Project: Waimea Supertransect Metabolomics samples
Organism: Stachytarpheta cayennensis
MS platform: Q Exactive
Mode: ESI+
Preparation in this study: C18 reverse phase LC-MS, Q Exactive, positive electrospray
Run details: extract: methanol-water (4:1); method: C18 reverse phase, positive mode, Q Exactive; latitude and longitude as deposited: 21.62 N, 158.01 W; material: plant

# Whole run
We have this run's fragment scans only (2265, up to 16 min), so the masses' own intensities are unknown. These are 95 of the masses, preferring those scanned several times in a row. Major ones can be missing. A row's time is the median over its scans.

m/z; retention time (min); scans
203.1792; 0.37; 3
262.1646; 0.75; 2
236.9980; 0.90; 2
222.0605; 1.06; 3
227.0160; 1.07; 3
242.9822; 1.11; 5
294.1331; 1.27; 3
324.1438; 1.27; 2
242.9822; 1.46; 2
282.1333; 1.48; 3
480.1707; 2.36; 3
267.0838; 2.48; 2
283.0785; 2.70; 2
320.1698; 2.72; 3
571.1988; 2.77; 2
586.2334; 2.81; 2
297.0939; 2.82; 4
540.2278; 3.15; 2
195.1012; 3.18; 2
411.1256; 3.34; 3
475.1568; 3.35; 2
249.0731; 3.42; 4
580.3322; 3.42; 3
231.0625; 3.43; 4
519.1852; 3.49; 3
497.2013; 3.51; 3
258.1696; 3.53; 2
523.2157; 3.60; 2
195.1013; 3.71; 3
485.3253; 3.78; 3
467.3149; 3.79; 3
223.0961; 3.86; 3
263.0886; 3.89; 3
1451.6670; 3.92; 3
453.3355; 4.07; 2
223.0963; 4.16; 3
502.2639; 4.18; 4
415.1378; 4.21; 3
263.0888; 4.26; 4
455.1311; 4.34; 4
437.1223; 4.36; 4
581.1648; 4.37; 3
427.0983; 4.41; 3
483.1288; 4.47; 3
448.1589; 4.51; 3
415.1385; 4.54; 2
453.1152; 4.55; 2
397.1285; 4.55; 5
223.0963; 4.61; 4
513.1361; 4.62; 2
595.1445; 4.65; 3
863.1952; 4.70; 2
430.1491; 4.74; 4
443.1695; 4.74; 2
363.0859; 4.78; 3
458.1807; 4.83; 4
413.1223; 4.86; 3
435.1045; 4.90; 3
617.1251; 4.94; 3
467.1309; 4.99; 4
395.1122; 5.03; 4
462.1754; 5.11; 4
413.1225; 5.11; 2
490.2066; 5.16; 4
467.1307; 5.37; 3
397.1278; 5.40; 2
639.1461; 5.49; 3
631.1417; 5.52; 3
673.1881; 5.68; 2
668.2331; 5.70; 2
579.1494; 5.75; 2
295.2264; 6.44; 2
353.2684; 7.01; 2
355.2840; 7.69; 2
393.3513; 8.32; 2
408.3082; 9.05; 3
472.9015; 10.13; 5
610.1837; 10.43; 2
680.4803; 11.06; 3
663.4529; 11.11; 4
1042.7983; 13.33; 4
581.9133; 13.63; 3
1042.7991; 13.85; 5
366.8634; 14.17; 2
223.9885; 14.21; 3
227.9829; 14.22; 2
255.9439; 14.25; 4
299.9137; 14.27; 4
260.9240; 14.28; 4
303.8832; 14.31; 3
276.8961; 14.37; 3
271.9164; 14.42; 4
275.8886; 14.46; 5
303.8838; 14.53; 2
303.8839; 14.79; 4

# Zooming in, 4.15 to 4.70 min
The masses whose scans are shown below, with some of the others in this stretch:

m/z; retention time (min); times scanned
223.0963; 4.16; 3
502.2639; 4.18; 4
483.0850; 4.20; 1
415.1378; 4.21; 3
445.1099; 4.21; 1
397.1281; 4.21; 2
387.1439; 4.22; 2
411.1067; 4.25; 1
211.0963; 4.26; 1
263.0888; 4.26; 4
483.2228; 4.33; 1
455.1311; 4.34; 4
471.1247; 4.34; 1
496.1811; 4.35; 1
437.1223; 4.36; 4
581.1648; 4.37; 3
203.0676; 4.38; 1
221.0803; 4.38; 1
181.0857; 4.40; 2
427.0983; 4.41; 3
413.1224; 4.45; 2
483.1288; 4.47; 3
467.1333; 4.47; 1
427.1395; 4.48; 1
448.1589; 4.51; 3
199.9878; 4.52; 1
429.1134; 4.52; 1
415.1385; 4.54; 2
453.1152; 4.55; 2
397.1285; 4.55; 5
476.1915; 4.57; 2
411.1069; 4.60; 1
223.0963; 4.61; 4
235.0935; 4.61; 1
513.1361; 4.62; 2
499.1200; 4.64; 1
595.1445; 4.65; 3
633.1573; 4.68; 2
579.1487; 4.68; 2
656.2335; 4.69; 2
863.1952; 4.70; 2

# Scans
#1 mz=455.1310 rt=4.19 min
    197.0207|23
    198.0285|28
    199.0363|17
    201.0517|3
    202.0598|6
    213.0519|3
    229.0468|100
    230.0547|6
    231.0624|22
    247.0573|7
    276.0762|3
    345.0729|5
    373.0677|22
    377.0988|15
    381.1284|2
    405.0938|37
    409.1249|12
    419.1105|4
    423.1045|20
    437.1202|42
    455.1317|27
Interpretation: Tentative composition C22H24NaO9+.
Peaks:
197.0207 = C10H6NaO3+
198.0285 = C10H7NaO3+•
199.0363 = C10H8NaO3+
229.0468 = C11H10NaO4+
231.0624 = C11H12NaO4+
247.0573 = C11H12NaO5+
377.0988 = C20H18NaO6+
409.1249 = C21H22NaO7+
423.1045 = C21H20NaO8+
437.1202 = C22H22NaO8+
455.1317 = C22H24NaO9+ (precursor)

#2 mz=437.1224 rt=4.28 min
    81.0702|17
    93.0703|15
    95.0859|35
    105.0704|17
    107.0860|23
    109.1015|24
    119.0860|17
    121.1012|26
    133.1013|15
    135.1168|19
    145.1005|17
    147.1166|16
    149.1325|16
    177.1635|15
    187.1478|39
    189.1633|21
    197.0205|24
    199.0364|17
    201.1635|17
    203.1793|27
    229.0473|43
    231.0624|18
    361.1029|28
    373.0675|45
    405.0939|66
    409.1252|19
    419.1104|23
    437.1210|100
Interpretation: Small ions: 149.1325 C11H17+, 147.1166 C11H15+, 135.1168 C10H15+, 133.1013 C10H13+, 121.1012 C9H13+, 119.0860 C9H11+, 109.1015 C8H13+, 107.0860 C8H11+, 105.0704 C8H9+, 95.0859 C7H11+, 93.0703 C7H9+, 81.0702 C6H9+. No confident formula. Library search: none.

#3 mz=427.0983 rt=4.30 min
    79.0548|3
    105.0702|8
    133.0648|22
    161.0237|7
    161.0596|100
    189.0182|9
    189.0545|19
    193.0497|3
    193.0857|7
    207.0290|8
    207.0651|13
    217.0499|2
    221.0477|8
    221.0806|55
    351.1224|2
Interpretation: Small ions: 105.0702 C8H9+. Candidate ion formulas, none certain: C17H19N2O11+ 0.49; C18H23N2O6S2+ 0.14. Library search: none.

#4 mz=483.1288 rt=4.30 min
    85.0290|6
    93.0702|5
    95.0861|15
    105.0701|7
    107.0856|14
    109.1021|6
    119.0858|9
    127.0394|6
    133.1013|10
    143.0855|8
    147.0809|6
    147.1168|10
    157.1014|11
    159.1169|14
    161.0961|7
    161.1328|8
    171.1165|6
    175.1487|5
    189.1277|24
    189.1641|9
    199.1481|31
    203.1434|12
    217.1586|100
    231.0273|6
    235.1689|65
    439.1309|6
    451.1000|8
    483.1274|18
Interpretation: Small ions: 171.1165 C13H15+, 161.1328 C12H17+, 159.1169 C12H15+, 157.1014 C12H13+, 147.1168 C11H15+, 143.0855 C11H11+, 133.1013 C10H13+, 127.0394 C6H7O3+, 119.0858 C9H11+, 107.0856 C8H11+, 105.0701 C8H9+, 95.0861 C7H11+, 93.0702 C7H9+. Candidate ion formulas, none certain: C25H23O10+ 0.47. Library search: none.

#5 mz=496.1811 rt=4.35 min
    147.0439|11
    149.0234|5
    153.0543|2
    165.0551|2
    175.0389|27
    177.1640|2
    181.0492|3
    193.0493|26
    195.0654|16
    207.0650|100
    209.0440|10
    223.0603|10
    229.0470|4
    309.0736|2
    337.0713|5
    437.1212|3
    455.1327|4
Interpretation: Tentative composition C23H30NO11+.
Peaks:
147.0439 = C9H7O2+
149.0234 = C8H5O3+
175.0389 = C10H7O3+
193.0493 = C10H9O4+
195.0654 = C10H11O4+
207.0650 = C11H11O4+
209.0440 = C10H9O5+
223.0603 = C11H11O5+

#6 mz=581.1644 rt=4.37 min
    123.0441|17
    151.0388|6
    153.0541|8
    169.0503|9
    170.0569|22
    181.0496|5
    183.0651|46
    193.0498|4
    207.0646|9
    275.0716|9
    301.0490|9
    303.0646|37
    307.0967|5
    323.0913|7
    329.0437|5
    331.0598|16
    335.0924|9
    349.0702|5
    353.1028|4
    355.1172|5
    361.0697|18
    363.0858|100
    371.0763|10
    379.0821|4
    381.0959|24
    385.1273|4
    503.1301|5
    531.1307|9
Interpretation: Tentative composition C30H29O12+.
Peaks:
123.0441 = C7H7O2+
151.0388 = C8H7O3+
153.0541 = C8H9O3+
169.0503 = C8H9O4+
170.0569 = C8H10O4+•
181.0496 = C9H9O4+
183.0651 = C9H11O4+
193.0498 = C10H9O4+
207.0646 = C11H11O4+
303.0646 = C19H11O4+
307.0967 = C19H15O4+
323.0913 = C19H15O5+
331.0598 = C20H11O5+
335.0924 = C20H15O5+
349.0702 = C20H13O6+
355.1172 = C20H19O6+
363.0858 = C21H15O6+
371.0763 = C19H15O8+
379.0821 = C21H15O7+
531.1307 = C29H23O10+

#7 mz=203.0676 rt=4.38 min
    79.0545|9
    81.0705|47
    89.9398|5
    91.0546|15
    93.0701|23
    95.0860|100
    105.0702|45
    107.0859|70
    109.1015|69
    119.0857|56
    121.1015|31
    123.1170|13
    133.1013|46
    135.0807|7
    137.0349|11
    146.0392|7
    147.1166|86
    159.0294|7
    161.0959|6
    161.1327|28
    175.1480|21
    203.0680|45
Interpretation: The ion is C10H12NaO3+.
Peaks:
79.0545 = C6H7+
81.0705 = C6H9+
91.0546 = C7H7+
93.0701 = C7H9+
95.0860 = C7H11+
105.0702 = C8H9+
107.0859 = C8H11+
119.0857 = C9H11+
135.0807 = C9H11O+
203.0680 = C10H12NaO3+ (precursor)

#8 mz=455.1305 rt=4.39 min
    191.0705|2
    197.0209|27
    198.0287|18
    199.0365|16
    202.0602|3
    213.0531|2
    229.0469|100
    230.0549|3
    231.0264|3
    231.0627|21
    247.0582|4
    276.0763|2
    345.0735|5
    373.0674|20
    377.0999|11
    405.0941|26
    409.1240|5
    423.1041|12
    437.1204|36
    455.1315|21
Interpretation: Tentative composition C22H24NaO9+.
Peaks:
197.0209 = C10H6NaO3+
198.0287 = C10H7NaO3+•
199.0365 = C10H8NaO3+
229.0469 = C11H10NaO4+
231.0627 = C11H12NaO4+
377.0999 = C20H18NaO6+
423.1041 = C21H20NaO8+
437.1204 = C22H22NaO8+
455.1315 = C22H24NaO9+ (precursor)

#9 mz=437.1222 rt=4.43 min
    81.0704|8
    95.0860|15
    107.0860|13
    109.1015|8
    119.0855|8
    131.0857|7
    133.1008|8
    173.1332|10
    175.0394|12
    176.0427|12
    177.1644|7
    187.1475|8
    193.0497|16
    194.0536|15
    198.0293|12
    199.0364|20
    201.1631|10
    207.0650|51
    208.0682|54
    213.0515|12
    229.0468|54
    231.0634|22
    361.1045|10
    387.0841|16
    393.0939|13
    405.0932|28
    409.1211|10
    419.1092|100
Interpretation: Likely formula C22H22O8 ([M+Na]+, ion C22H22NaO8+).
Peaks:
81.0704 = C6H9+
95.0860 = C7H11+
107.0860 = C8H11+
109.1015 = C8H13+
119.0855 = C9H11+
131.0857 = C10H11+
133.1008 = C10H13+
173.1332 = C13H17+
175.0394 = C10H7O3+
187.1475 = C14H19+
193.0497 = C10H9O4+
198.0293 = C10H7NaO3+•
199.0364 = C10H8NaO3+
207.0650 = C11H11O4+
213.0515 = C11H10NaO3+
229.0468 = C11H10NaO4+
231.0634 = C11H12NaO4+
361.1045 = C20H18NaO5+
393.0939 = C20H18NaO7+
419.1092 = C22H20NaO7+

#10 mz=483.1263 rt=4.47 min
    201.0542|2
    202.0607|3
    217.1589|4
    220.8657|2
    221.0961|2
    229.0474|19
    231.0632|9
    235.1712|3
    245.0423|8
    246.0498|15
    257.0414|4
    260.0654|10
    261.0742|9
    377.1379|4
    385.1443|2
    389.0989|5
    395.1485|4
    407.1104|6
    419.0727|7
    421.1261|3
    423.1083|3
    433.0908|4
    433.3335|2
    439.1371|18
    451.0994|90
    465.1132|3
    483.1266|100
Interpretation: Tentative composition C23H24NaO10+.
Peaks:
217.1589 = C15H21O+
229.0474 = C11H10NaO4+
231.0632 = C11H12NaO4+
245.0423 = C11H10NaO5+
246.0498 = C11H11NaO5+•
257.0414 = C12H10NaO5+
260.0654 = C12H13NaO5+•
261.0742 = C12H14NaO5+
389.0989 = C21H18NaO6+
407.1104 = C21H20NaO7+
439.1371 = C22H24NaO8+
451.0994 = C22H20NaO9+
483.1266 = C23H24NaO10+ (precursor)

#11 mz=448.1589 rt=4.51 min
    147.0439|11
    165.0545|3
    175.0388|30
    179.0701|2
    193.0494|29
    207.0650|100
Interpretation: Likely formula C22H22O9 ([M+NH4]+, ion C22H26NO9+).
Peaks:
147.0439 = C9H7O2+
175.0388 = C10H7O3+
193.0494 = C10H9O4+
207.0650 = C11H11O4+
Possible structures for C22H22O9 [M+NH4]+ (probability):
COc1cc(C=CC(=O)Oc2c(OC)cc(C=CC(=O)O)cc2OC)cc(OC)c1O: 0.21
not listed: 0.79

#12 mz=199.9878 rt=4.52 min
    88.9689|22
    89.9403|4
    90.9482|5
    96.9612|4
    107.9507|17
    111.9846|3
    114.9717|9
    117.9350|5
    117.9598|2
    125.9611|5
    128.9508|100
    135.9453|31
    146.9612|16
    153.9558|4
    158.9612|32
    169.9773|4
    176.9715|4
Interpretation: Reads as inorganic or metal-containing ion.

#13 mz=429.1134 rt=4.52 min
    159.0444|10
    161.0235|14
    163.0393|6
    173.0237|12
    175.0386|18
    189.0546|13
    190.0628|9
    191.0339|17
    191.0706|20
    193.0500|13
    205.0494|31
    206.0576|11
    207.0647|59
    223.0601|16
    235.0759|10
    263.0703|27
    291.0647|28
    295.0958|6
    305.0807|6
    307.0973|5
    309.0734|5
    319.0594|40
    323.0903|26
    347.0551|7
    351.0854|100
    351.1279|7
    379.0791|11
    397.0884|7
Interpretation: Reads as metal adduct ion.

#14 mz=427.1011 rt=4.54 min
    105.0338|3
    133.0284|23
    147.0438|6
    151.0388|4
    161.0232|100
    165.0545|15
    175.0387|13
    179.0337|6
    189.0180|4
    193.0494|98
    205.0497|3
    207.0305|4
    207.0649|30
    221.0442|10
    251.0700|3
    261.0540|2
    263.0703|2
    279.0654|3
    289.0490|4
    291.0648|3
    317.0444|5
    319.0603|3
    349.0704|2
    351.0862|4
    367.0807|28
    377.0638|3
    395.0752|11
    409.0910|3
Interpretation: Tentative composition C22H19O9+. This scan alone may not settle the call.
Peaks:
133.0284 = C8H5O2+
147.0438 = C9H7O2+
161.0232 = C9H5O3+
165.0545 = C9H9O3+
175.0387 = C10H7O3+
179.0337 = C9H7O4+
193.0494 = C10H9O4+
207.0649 = C11H11O4+
221.0442 = C11H9O5+
367.0807 = C20H15O7+

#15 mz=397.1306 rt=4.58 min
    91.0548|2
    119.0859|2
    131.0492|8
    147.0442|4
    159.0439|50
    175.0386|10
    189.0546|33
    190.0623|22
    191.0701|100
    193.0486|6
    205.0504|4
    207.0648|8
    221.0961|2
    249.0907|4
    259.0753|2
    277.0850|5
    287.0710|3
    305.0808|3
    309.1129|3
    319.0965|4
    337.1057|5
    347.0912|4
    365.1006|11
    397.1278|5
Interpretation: Tentative composition C22H21O7+.
Peaks:
131.0492 = C9H7O+
159.0439 = C10H7O2+
175.0386 = C10H7O3+
189.0546 = C11H9O3+
190.0623 = C11H10O3+•
191.0701 = C11H11O3+
207.0648 = C11H11O4+
249.0907 = C17H13O2+
319.0965 = C20H15O4+
397.1278 = C22H21O7+ (precursor)

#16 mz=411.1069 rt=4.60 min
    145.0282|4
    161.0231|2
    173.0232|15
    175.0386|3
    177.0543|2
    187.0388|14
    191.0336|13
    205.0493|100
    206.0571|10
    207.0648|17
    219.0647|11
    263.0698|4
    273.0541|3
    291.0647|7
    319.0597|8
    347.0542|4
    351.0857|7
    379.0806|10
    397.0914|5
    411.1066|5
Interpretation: Tentative composition C22H19O8+.
Peaks:
145.0282 = C9H5O2+
187.0388 = C11H7O3+
191.0336 = C10H7O4+
205.0493 = C11H9O4+
206.0571 = C11H10O4+•
207.0648 = C11H11O4+
219.0647 = C12H11O4+
263.0698 = C17H11O3+
291.0647 = C18H11O4+
319.0597 = C19H11O5+
351.0857 = C20H15O6+
379.0806 = C21H15O7+
397.0914 = C21H17O8+
411.1066 = C22H19O8+ (precursor)

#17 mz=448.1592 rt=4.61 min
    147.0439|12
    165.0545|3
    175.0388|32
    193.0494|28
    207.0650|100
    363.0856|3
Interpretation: Likely formula C22H22O9 ([M+NH4]+, ion C22H26NO9+).
Peaks:
147.0439 = C9H7O2+
175.0388 = C10H7O3+
193.0494 = C10H9O4+
207.0650 = C11H11O4+
Possible structures for C22H22O9 [M+NH4]+ (probability):
COc1cc(C=CC(=O)Oc2c(OC)cc(C=CC(=O)O)cc2OC)cc(OC)c1O: 0.21
not listed: 0.79

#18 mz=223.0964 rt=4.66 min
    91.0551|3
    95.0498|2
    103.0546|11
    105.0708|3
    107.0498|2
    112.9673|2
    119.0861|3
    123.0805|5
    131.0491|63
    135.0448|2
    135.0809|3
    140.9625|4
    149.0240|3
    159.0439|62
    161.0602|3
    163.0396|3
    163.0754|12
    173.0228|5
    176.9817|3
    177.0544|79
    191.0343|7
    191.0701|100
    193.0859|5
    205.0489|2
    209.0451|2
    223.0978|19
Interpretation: Likely formula C12H14O4 ([M+H]+, ion C12H15O4+).
Peaks:
103.0546 = C8H7+
123.0805 = C8H11O+
131.0491 = C9H7O+
159.0439 = C10H7O2+
163.0754 = C10H11O2+
177.0544 = C10H9O3+
191.0701 = C11H11O3+
193.0859 = C11H13O3+
223.0978 = C12H15O4+ (precursor)
Possible structures for C12H14O4 [M+H]+ (probability):
dimethyl 2-benzylpropanedioate, COC(=O)C(Cc1ccccc1)C(=O)OC: 0.06
dimethyl 3,3a,6,6a-tetrahydropentalene-1,4-dicarboxylate, COC(=O)C1=CCC2C(C(=O)OC)=CCC12: 0.04
not listed: 0.90

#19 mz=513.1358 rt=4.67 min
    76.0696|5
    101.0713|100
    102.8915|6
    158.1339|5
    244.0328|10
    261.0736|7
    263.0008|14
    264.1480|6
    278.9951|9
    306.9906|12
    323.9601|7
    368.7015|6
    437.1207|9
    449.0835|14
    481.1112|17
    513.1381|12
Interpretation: Tentative composition C24H26NaO11+. Some main peaks are unassigned, so the spectrum may be mixed.

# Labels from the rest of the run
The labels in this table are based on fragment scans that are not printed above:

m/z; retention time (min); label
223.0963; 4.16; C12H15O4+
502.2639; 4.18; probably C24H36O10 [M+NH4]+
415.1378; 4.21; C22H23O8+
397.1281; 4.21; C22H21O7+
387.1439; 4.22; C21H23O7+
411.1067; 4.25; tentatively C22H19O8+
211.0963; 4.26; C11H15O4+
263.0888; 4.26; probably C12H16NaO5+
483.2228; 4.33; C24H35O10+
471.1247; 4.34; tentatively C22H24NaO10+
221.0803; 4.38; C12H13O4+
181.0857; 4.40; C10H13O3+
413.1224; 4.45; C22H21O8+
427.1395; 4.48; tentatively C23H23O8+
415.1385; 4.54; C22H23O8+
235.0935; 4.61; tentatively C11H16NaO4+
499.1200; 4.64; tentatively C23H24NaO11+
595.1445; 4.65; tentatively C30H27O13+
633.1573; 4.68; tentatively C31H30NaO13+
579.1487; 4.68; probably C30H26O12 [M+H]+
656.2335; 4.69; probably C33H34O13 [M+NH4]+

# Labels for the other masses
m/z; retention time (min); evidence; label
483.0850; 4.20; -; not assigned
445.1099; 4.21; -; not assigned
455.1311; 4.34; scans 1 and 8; tentatively C22H24NaO9+
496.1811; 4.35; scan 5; tentatively C23H30NO11+
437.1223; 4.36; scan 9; probably C22H22O8 [M+Na]+
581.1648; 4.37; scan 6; tentatively C30H29O12+
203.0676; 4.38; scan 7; C10H12NaO3+
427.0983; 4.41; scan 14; tentatively C22H19O9+
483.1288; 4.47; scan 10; tentatively C23H24NaO10+
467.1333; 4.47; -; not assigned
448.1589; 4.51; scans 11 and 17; probably C22H22O9 [M+NH4]+
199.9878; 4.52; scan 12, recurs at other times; probably an inorganic or metal-containing ion (perhaps background, or a peak's tail)
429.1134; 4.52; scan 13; probably a metal adduct ion
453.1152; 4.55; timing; probably [M+Na]+ of the molecule that gives 448.1589 (C22H22O9)
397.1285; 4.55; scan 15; tentatively C22H21O7+
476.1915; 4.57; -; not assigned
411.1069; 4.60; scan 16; tentatively C22H19O8+
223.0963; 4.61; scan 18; probably C12H14O4 [M+H]+
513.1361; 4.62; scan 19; tentatively C24H26NaO11+ (the spectrum may be mixed)
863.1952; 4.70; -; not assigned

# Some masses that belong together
- At 4.51 min, 2 masses probably come from one molecule, C22H22O9: 448.1589 [M+NH4]+ and 453.1152 [M+Na]+.